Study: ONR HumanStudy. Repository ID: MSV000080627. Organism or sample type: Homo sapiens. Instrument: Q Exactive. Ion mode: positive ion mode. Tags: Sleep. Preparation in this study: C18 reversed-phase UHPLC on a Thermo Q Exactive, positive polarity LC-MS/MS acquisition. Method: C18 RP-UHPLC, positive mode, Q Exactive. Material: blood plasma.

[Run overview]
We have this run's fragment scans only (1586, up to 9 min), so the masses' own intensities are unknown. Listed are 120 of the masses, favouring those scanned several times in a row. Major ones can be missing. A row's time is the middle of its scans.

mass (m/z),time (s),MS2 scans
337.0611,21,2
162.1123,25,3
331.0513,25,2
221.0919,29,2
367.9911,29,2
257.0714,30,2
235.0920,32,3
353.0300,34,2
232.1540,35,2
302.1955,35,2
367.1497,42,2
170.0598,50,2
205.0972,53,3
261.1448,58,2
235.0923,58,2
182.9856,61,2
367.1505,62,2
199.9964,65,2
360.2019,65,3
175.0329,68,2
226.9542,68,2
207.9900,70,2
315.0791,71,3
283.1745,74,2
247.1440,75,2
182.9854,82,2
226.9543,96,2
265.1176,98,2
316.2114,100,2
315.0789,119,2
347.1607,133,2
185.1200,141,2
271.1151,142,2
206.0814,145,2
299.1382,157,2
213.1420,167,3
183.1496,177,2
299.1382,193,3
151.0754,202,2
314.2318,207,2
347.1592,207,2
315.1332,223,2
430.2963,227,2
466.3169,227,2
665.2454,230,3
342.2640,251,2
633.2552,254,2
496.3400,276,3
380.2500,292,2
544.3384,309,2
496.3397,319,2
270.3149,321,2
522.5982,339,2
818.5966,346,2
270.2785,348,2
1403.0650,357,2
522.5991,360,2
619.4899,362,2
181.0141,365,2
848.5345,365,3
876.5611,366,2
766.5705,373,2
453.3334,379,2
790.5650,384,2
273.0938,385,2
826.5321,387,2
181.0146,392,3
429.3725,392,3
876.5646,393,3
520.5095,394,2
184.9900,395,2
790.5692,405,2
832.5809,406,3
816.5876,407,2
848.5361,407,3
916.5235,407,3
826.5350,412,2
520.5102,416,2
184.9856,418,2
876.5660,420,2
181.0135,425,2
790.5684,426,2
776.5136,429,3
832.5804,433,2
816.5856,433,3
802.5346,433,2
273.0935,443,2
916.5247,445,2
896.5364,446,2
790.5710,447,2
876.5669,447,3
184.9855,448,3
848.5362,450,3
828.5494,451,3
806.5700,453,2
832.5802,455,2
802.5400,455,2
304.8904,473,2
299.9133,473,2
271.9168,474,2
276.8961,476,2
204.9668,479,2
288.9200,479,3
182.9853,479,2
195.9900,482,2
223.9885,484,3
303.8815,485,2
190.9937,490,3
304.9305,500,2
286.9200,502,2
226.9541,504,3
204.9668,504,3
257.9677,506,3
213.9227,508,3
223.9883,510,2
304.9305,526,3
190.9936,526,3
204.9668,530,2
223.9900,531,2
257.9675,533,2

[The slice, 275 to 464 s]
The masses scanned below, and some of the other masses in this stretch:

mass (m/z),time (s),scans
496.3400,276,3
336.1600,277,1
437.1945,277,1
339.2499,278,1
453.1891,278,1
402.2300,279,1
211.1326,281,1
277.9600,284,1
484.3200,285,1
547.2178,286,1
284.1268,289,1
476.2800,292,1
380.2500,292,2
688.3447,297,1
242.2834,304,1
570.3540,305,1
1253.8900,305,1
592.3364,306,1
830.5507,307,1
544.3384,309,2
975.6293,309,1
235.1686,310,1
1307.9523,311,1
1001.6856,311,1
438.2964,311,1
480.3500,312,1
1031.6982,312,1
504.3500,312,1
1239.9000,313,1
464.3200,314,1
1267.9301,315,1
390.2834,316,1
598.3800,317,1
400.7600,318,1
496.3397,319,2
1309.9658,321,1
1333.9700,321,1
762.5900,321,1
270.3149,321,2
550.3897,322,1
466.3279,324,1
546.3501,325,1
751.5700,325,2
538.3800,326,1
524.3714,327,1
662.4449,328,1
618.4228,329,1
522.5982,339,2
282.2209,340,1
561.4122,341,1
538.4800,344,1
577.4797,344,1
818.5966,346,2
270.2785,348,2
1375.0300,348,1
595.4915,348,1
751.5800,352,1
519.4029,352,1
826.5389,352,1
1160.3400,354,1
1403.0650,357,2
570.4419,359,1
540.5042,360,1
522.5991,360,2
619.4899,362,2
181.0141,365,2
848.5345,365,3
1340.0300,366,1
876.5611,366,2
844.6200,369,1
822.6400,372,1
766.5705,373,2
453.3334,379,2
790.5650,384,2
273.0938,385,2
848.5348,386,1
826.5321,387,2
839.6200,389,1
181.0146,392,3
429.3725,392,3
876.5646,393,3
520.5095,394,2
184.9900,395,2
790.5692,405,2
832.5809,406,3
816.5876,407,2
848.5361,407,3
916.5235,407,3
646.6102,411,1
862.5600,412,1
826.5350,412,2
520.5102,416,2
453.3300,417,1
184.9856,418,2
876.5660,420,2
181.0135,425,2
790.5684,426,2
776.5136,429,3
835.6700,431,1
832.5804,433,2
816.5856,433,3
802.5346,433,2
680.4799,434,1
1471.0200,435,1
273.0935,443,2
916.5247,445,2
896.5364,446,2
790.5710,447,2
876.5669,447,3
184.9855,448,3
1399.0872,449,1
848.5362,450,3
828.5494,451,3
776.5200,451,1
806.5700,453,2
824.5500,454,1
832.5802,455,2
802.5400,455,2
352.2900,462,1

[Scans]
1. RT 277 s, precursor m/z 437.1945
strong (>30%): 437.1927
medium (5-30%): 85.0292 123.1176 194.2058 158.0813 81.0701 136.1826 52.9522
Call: Best ion formula, uncertain: C24H30NaO6+. This ion alone may not settle the call. Confidence 0.74.
Peak assignments: m/z 437.1927 C24H30NaO6+ precursor; m/z 123.1176 C9H15+; m/z 85.0292 C4H5O2+; m/z 81.0701 C6H9+

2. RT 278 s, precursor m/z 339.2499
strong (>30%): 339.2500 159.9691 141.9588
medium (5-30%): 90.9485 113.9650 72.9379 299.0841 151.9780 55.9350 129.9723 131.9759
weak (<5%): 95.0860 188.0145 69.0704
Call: Ion formula C18H36NaO4+; adduct and structure open. This ion alone may not settle the call. Some main peaks are unassigned, so the spectrum may be mixed.

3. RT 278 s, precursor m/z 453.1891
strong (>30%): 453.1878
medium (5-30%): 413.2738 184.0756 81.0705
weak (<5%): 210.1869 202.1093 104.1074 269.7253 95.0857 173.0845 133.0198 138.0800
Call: Small ions: 104.1074 C5H14NO+, 95.0857 C7H11+, 81.0705 C6H9+. Possible markers: 104.1074 (choline).

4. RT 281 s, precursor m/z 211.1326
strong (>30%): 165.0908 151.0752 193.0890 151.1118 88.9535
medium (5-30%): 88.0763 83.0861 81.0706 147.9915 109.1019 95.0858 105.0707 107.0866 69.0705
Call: Likely formula C12H18O3 ([M+H]+, ion C12H19O3+). Confidence 0.71.
Peak assignments: m/z 165.0908 C10H13O2+ loss of C2H6O; m/z 151.1118 C10H15O+ loss of C2H4O2; m/z 151.0752 C9H11O2+ loss of C3H8O; m/z 109.1019 C8H13+; m/z 107.0866 C8H11+; m/z 105.0707 C8H9+; m/z 95.0858 C7H11+; m/z 83.0861 C6H11+; m/z 81.0706 C6H9+; m/z 69.0705 C5H9+
Possible structures for C12H18O3 [M+H]+ (probability): 0.15 3-[(E)-oct-1-enyl]oxolane-2,5-dione, CCCCCCC=CC1CC(=O)OC1=O; 0.15 Dihydro-3-(2-octenyl)-2,5-furandione, CCCCCC=CCC1CC(=O)OC1=O; 0.03 3-oct-3-enyloxolane-2,5-dione, CCCCC=CCCC1CC(=O)OC1=O; 0.67 none of these

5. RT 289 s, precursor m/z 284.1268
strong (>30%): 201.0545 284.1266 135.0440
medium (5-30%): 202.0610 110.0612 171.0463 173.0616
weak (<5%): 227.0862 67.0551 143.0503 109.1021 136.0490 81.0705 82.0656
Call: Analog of Piperine (O=C(C=CC=Cc1ccc2c(c1)OCO2)N1CCCCC1); mass difference -2.0157, -H2. That gives C17H17NO3 ([M+H]+). The scaffold is a hypothesis.
Peak assignments: m/z 284.1266 C17H18NO3+ precursor; m/z 201.0545 C12H9O3+ loss of C5H9N; m/z 135.0440 C8H7O2+; m/z 110.0612 C6H8NO+; m/z 82.0656 C5H8N+; m/z 67.0551 C5H7+

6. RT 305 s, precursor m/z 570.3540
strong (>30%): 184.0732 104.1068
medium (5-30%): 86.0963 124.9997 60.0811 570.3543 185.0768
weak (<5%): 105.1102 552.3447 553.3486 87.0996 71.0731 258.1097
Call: Level 3: LPC 22:5 | C30H52NO7P | [M+H]+.
Peak assignments: m/z 570.3543 C30H53NO7P+ precursor; m/z 184.0732 C5H15NO4P+; m/z 124.9997 C2H6O4P+; m/z 104.1068 C5H14NO+; m/z 86.0963 C5H12N+; m/z 60.0811 C3H10N+

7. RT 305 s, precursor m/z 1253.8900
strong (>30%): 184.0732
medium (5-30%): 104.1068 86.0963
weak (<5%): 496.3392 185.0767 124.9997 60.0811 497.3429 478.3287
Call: Small ions: 104.1068 C5H14NO+, 86.0963 C5H12N+. Possible markers: 104.1068 (choline).

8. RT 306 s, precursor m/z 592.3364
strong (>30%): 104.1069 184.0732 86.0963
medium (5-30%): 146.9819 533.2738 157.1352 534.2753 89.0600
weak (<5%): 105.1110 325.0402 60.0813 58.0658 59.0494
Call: Appears at about the same time as scan 6, and together they fit one molecule, C30H52NO7P, as [M+H]+ there and [M+Na]+ here. Probably LPC 22:5, C30H52NO7P, as [M+Na]+. Confidence 0.87.
Peak assignments: m/z 146.9819 C2H5NaO4P+; m/z 104.1069 C5H14NO+; m/z 86.0963 C5H12N+

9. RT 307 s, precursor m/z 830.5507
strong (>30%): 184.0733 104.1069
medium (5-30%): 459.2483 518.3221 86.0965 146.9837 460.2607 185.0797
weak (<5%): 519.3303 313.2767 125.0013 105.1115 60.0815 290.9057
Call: Best ion formula, uncertain: C42H82NNaO11P+. Confidence 0.78.
Peak assignments: m/z 146.9837 C4H4O4P+; m/z 104.1069 C5H14NO+; m/z 86.0965 C5H12N+

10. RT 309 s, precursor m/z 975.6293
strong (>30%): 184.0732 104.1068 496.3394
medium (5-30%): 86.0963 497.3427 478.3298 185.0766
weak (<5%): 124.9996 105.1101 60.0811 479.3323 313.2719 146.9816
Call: Small ions: 104.1068 C5H14NO+, 86.0963 C5H12N+. Possible markers: 104.1068 (choline).

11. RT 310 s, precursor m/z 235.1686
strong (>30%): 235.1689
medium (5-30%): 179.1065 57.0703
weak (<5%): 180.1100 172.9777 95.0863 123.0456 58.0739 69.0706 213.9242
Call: Likely 3,5-Ditert-butyl-4-hydroxybenzaldehyde, CC(C)(C)c1cc(C=O)cc(C(C)(C)C)c1O (C15H22O2, [M+H]+). Confidence 0.88.
Peak assignments: m/z 235.1689 C15H23O2+ precursor; m/z 179.1065 C11H15O2+ from *c1cc(C=O)cc(C(C)(C)C)c1O; m/z 95.0863 C7H11+; m/z 57.0703 C4H9+ from *C(C)(C)C
Possible structures for C15H22O2 [M+H]+ (probability): 0.88 3,5-Ditert-butyl-4-hydroxybenzaldehyde, CC(C)(C)c1cc(C=O)cc(C(C)(C)C)c1O; 0.06 3,5-Di-tert-butylsalicylaldehyde, CC(C)(C)c1cc(C=O)c(O)c(C(C)(C)C)c1; 0.06 none of these

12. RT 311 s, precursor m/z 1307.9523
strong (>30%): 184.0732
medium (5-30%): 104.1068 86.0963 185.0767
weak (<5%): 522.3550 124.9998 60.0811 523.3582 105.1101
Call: Small ions: 104.1068 C5H14NO+, 86.0963 C5H12N+. Possible markers: 104.1068 (choline).

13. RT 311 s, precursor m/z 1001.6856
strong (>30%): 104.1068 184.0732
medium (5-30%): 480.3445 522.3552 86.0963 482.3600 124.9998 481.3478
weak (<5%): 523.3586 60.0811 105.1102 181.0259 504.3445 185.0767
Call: Small ions: 104.1068 C5H14NO+, 86.0963 C5H12N+. Possible markers: 104.1068 (choline).

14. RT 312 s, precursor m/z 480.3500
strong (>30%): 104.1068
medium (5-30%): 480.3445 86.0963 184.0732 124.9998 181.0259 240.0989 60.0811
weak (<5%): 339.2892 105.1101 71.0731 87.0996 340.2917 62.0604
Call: Small ions: 104.1068 C5H14NO+, 86.0963 C5H12N+, 60.0811 C3H10N+. Possible markers: 104.1068 (choline).

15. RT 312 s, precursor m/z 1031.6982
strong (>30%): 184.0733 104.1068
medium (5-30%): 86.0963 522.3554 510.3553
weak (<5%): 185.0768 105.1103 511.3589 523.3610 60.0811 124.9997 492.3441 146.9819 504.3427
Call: Small ions: 104.1068 C5H14NO+, 86.0963 C5H12N+. Possible markers: 104.1068 (choline).

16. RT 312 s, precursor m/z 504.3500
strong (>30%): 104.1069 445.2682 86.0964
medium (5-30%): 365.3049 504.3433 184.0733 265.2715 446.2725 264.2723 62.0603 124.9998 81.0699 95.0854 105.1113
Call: Best ion formula, uncertain: C26H50NO8+. This scan alone may not settle the call. Confidence 0.67.
Peak assignments: m/z 365.3049 C23H41O3+; m/z 95.0854 C7H11+; m/z 81.0699 C6H9+

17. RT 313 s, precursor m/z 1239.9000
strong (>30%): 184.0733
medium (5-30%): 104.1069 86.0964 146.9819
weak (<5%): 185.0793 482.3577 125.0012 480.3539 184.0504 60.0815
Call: Small ions: 104.1069 C5H14NO+, 86.0964 C5H12N+. Possible markers: 104.1069 (choline).

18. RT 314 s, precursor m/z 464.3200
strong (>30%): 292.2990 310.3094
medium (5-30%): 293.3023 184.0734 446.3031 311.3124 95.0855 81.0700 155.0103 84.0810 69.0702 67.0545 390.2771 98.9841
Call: Small ions: 95.0855 C7H11+, 84.0810 C5H10N+, 81.0700 C6H9+, 69.0702 C5H9+, 67.0545 C5H7+.

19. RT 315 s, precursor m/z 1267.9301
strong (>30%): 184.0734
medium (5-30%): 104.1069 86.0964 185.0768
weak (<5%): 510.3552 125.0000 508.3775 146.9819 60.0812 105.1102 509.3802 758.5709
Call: Small ions: 104.1069 C5H14NO+, 86.0964 C5H12N+. Possible markers: 104.1069 (choline).

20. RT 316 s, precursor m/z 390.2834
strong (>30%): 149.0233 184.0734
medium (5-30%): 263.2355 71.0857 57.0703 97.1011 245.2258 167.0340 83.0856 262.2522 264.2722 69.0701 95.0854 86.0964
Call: Small ions: 97.1011 C7H13+, 95.0854 C7H11+, 86.0964 C5H12N+, 83.0856 C6H11+, 71.0857 C5H11+, 69.0701 C5H9+, 57.0703 C4H9+.

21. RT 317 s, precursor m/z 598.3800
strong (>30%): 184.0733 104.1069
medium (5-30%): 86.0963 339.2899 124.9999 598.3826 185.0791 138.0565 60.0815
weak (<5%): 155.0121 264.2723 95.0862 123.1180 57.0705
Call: Small ions: 104.1069 C5H14NO+, 86.0963 C5H12N+, 60.0815 C3H10N+. Possible markers: 104.1069 (choline).

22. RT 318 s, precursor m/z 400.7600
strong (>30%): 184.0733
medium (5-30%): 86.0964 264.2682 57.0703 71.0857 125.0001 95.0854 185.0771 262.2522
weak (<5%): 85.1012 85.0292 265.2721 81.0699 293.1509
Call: Small ions: 95.0854 C7H11+, 86.0964 C5H12N+, 71.0857 C5H11+, 57.0703 C4H9+.

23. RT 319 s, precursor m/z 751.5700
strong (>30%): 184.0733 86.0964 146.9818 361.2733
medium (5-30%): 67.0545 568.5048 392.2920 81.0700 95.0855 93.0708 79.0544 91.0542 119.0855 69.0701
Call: Best ion formula, uncertain: C41H81N2NaO6P+. Confidence 0.80.
Peak assignments: m/z 146.9818 C2H5NaO4P+; m/z 119.0855 C9H11+; m/z 95.0855 C7H11+; m/z 93.0708 C7H9+; m/z 91.0542 C7H7+; m/z 86.0964 C5H12N+; m/z 81.0700 C6H9+; m/z 79.0544 C6H7+; m/z 69.0701 C5H9+; m/z 67.0545 C5H7+

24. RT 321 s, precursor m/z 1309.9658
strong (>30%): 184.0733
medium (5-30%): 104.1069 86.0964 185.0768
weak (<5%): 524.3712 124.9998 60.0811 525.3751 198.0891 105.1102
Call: Small ions: 104.1069 C5H14NO+, 86.0964 C5H12N+. Possible markers: 104.1069 (choline).

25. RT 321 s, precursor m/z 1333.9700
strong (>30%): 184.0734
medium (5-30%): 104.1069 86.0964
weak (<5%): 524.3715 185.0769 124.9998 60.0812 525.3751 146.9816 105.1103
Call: Small ions: 104.1069 C5H14NO+, 86.0964 C5H12N+. Possible markers: 104.1069 (choline).

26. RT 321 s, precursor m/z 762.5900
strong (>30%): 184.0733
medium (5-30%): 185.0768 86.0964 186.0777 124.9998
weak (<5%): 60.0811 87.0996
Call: Probably PC 34:1, C42H82NO8P, as [M+H]+. The selected precursor is its M+2 isotope peak. Confidence 0.84.

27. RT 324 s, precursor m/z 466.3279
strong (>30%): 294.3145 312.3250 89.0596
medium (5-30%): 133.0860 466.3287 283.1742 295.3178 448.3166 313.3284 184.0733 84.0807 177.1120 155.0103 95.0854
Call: Tentatively the lipid LPE O-18:1 (C23H48NO6P, [M+H]+). Confidence 0.60.
Peak assignments: m/z 466.3287 C23H49NO6P+ precursor; m/z 448.3166 C23H47NO5P+ loss of H2O; m/z 312.3250 C20H42NO+; m/z 294.3145 C20H40N+; m/z 184.0733 C5H15NO4P+; m/z 155.0103 C3H8O5P+; m/z 95.0854 C7H11+; m/z 84.0807 C5H10N+

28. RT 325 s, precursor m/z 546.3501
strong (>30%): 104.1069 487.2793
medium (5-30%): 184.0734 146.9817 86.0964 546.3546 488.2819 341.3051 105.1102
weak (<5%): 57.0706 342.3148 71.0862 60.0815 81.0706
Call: Likely formula C26H54NO7P ([M+Na]+, ion C26H54NNaO7P+). This scan alone may not settle the call. Confidence 0.87.
Peak assignments: m/z 546.3546 C26H54NNaO7P+ precursor; m/z 487.2793 C23H45NaO7P+ loss of C3H9N; m/z 341.3051 C21H41O3+; m/z 146.9817 C2H5NaO4P+; m/z 104.1069 C5H14NO+; m/z 86.0964 C5H12N+

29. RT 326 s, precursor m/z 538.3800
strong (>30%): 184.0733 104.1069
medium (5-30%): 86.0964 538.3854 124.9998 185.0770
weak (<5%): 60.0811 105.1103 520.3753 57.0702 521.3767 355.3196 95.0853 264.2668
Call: Small ions: 104.1069 C5H14NO+, 86.0964 C5H12N+. Possible markers: 104.1069 (choline).

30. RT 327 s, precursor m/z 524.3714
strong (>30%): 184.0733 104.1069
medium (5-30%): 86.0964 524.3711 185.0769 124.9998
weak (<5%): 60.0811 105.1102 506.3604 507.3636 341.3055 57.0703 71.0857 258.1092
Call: Comes out with scan 28, and the two masses fit one molecule, C26H54NO7P, as [M+Na]+ there and [M+H]+ here. [M+H]+ of LPC 18:0, C26H54NO7P (rule-based lipid annotation).
Peak assignments: m/z 524.3711 C26H55NO7P+ precursor; m/z 506.3604 C26H53NO6P+ loss of H2O; m/z 184.0733 C5H15NO4P+; m/z 124.9998 C2H6O4P+; m/z 104.1069 C5H14NO+; m/z 86.0964 C5H12N+; m/z 60.0811 C3H10N+

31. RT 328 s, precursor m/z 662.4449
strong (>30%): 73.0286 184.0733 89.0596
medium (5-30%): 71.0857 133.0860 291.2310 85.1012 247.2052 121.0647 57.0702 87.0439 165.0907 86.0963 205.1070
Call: Small ions: 89.0596 C4H9O2+, 87.0439 C4H7O2+, 86.0963 C5H12N+, 85.1012 C6H13+, 73.0286 C3H5O2+, 71.0857 C5H11+, 57.0702 C4H9+. Possible markers: 89.0596 (polyethylene glycol unit).

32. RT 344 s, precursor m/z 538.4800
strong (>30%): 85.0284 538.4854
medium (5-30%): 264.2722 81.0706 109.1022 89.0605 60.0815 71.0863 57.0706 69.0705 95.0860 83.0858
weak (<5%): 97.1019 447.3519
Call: Ion formula C33H64NO4+; adduct and structure open. Confidence 0.98. Class: Fatty Acyls.
Peak assignments: m/z 538.4854 C33H64NO4+ precursor; m/z 109.1022 C8H13+; m/z 97.1019 C7H13+; m/z 95.0860 C7H11+; m/z 85.0284 C4H5O2+; m/z 83.0858 C6H11+; m/z 81.0706 C6H9+; m/z 71.0863 C5H11+; m/z 69.0705 C5H9+; m/z 60.0815 C3H10N+; m/z 57.0706 C4H9+

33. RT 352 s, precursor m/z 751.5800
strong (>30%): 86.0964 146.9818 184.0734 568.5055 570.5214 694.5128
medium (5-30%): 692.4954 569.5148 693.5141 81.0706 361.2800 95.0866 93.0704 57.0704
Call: Small ions: 95.0866 C7H11+, 93.0704 C7H9+, 86.0964 C5H12N+, 81.0706 C6H9+, 57.0704 C4H9+.

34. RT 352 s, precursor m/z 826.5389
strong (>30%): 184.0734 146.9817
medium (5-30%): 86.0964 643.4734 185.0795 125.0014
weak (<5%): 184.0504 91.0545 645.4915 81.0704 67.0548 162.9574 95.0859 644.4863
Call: Best ion formula, uncertain: C46H78NNaO8P+. This ion alone may not settle the call. Confidence 0.69.
Peak assignments: m/z 146.9817 C2H5NaO4P+; m/z 86.0964 C5H12N+

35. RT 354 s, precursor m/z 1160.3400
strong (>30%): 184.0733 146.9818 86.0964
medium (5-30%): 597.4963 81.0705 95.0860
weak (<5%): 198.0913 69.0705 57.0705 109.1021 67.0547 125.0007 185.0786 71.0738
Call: Reads as siloxane background ion. This scan alone may not settle the call. Confidence 0.93.

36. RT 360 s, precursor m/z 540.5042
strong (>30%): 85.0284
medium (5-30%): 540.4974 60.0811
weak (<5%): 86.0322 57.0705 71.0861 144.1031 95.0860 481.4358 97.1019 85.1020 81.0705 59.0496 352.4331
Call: Small ions: 85.0284 C4H5O2+, 60.0811 C3H10N+. Possible markers: 85.0284 (the acylcarnitine marker).

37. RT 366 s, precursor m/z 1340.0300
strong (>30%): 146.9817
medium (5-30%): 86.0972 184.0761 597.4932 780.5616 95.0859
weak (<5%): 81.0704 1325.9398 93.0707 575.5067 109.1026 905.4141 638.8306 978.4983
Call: Small ions: 95.0859 C7H11+, 86.0972 C5H12N+.

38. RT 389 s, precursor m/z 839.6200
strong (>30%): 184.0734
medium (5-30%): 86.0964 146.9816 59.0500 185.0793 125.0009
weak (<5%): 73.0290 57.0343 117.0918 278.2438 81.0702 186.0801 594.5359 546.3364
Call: Small ions: 86.0964 C5H12N+, 59.0500 C3H7O+.

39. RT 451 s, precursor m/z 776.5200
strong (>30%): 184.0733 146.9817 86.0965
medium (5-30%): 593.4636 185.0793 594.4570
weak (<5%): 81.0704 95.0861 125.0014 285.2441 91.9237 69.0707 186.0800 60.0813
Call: Ion formula C42H76NNaO8P+; adduct and structure open. Confidence 0.99.
Peak assignments: m/z 593.4636 C34H67NaO4P+; m/z 146.9817 C2H5NaO4P+; m/z 86.0965 C5H12N+

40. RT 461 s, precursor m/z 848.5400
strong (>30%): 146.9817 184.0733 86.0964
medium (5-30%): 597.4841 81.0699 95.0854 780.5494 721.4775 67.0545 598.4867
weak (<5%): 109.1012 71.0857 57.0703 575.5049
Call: Ion formula C45H80NNaO10P+; adduct and structure open. This ion alone may not settle the call. Confidence 0.92.
Peak assignments: m/z 146.9817 C2H5NaO4P+; m/z 109.1012 C8H13+; m/z 95.0854 C7H11+; m/z 86.0964 C5H12N+; m/z 81.0699 C6H9+; m/z 71.0857 C5H11+; m/z 67.0545 C5H7+; m/z 57.0703 C4H9+

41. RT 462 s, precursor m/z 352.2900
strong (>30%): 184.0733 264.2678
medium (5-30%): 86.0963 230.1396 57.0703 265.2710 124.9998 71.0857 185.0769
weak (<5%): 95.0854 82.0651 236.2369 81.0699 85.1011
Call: Small ions: 86.0963 C5H12N+, 71.0857 C5H11+, 57.0703 C4H9+.

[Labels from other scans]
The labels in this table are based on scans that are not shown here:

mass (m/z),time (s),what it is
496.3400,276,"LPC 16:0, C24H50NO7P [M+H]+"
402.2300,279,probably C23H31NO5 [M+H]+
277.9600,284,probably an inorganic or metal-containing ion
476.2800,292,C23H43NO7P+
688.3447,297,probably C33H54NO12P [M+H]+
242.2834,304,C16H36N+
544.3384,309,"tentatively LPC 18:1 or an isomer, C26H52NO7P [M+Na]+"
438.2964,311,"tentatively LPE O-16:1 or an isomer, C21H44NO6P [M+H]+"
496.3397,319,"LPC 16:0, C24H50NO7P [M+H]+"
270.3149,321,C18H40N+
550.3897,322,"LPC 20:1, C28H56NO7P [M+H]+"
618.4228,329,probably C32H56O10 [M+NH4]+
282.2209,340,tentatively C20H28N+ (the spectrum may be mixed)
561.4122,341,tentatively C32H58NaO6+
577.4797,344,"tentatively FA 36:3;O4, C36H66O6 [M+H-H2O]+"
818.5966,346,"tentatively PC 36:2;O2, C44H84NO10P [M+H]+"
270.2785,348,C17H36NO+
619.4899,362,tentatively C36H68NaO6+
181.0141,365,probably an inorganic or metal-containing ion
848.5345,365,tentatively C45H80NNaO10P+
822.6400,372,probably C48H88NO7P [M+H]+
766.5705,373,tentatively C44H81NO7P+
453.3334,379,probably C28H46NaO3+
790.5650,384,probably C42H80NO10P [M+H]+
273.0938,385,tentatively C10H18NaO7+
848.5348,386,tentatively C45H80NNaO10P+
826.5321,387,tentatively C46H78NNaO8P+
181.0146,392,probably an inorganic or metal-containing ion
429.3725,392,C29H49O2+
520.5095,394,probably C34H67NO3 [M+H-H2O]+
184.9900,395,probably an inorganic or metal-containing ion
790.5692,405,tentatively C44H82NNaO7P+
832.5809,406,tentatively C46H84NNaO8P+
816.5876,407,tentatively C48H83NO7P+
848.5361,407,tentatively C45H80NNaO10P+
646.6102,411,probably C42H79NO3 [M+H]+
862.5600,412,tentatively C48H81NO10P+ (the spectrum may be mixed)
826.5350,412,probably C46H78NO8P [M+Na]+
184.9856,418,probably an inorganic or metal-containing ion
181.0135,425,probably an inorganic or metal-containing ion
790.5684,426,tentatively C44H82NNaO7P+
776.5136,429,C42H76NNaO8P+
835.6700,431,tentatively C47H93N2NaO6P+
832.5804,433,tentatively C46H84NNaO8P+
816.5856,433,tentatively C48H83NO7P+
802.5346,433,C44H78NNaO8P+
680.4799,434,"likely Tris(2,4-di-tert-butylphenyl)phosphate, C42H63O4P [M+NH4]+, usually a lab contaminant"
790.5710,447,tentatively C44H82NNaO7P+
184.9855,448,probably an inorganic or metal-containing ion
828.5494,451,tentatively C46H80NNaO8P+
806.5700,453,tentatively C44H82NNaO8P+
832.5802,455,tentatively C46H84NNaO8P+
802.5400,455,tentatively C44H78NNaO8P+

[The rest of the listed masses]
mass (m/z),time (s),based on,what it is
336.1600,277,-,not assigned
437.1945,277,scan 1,tentatively C24H30NaO6+
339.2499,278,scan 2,probably C18H36NaO4+ (the spectrum may be mixed)
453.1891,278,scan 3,not assigned
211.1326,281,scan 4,probably C12H18O3 [M+H]+
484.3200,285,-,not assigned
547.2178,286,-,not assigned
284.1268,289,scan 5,probably C17H17NO3 [M+H]+
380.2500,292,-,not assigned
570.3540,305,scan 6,"LPC 22:5, C30H52NO7P [M+H]+"
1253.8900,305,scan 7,not assigned
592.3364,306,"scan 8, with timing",probably [M+Na]+ of the molecule that gives 570.3540 (LPC 22:5)
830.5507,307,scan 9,tentatively C42H82NNaO11P+
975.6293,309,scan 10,not assigned
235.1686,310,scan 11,"likely 3,5-Ditert-butyl-4-hydroxybenzaldehyde, C15H22O2 [M+H]+, usually a lab contaminant"
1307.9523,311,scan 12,not assigned
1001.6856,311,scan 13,not assigned
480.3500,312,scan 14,not assigned
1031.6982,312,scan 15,not assigned
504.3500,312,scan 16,tentatively C26H50NO8+
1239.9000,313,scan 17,not assigned
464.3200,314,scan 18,not assigned
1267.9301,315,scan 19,not assigned
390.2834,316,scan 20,not assigned
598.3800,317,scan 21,not assigned
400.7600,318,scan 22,not assigned
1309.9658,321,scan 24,not assigned
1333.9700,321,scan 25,not assigned
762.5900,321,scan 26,perhaps an isotope peak of C42H83NO8P+
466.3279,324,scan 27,"tentatively LPE O-18:1, C23H48NO6P [M+H]+"
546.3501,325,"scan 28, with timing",probably [M+Na]+ of the molecule that gives 524.3714 (LPC 18:0)
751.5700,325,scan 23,tentatively C41H81N2NaO6P+
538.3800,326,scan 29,not assigned
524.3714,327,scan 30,"LPC 18:0, C26H54NO7P [M+H]+"
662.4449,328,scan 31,not assigned
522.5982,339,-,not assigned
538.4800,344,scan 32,C33H64NO4+
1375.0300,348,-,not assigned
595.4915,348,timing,probably [M+H]+ of the molecule that gives 577.4797 (tentatively FA 36:3;O4)
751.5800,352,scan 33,not assigned
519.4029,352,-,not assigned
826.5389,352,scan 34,tentatively C46H78NNaO8P+
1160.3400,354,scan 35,probably a siloxane background ion
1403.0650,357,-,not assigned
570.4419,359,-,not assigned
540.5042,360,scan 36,not assigned
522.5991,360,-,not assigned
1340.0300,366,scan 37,not assigned
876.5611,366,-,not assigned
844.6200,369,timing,probably [M+Na]+ of the molecule that gives 822.6400 (C48H88NO7P)
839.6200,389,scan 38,not assigned
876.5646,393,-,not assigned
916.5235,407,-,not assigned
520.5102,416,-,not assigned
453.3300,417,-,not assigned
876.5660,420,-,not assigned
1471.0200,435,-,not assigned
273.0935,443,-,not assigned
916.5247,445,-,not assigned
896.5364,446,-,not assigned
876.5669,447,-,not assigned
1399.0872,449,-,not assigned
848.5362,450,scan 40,probably C45H80NNaO10P+
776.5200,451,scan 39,C42H76NNaO8P+
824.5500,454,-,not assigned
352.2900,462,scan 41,not assigned

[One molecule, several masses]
- At 305 s, 2 masses probably come from one molecule, LPC 22:5 (C30H52NO7P): 570.3540 [M+H]+ and 592.3364 [M+Na]+.
- At 327 s, 2 masses probably come from one molecule, LPC 18:0 (C26H54NO7P): 524.3714 [M+H]+ and 546.3501 [M+Na]+.
- At 344 s, 2 masses probably come from one molecule, tentatively FA 36:3;O4 (C36H66O6): 577.4797 [M+H-H2O]+ and 595.4915 [M+H]+.
- At 372 s, 2 masses probably come from one molecule, C48H88NO7P: 822.6400 [M+H]+ and 844.6200 [M+Na]+.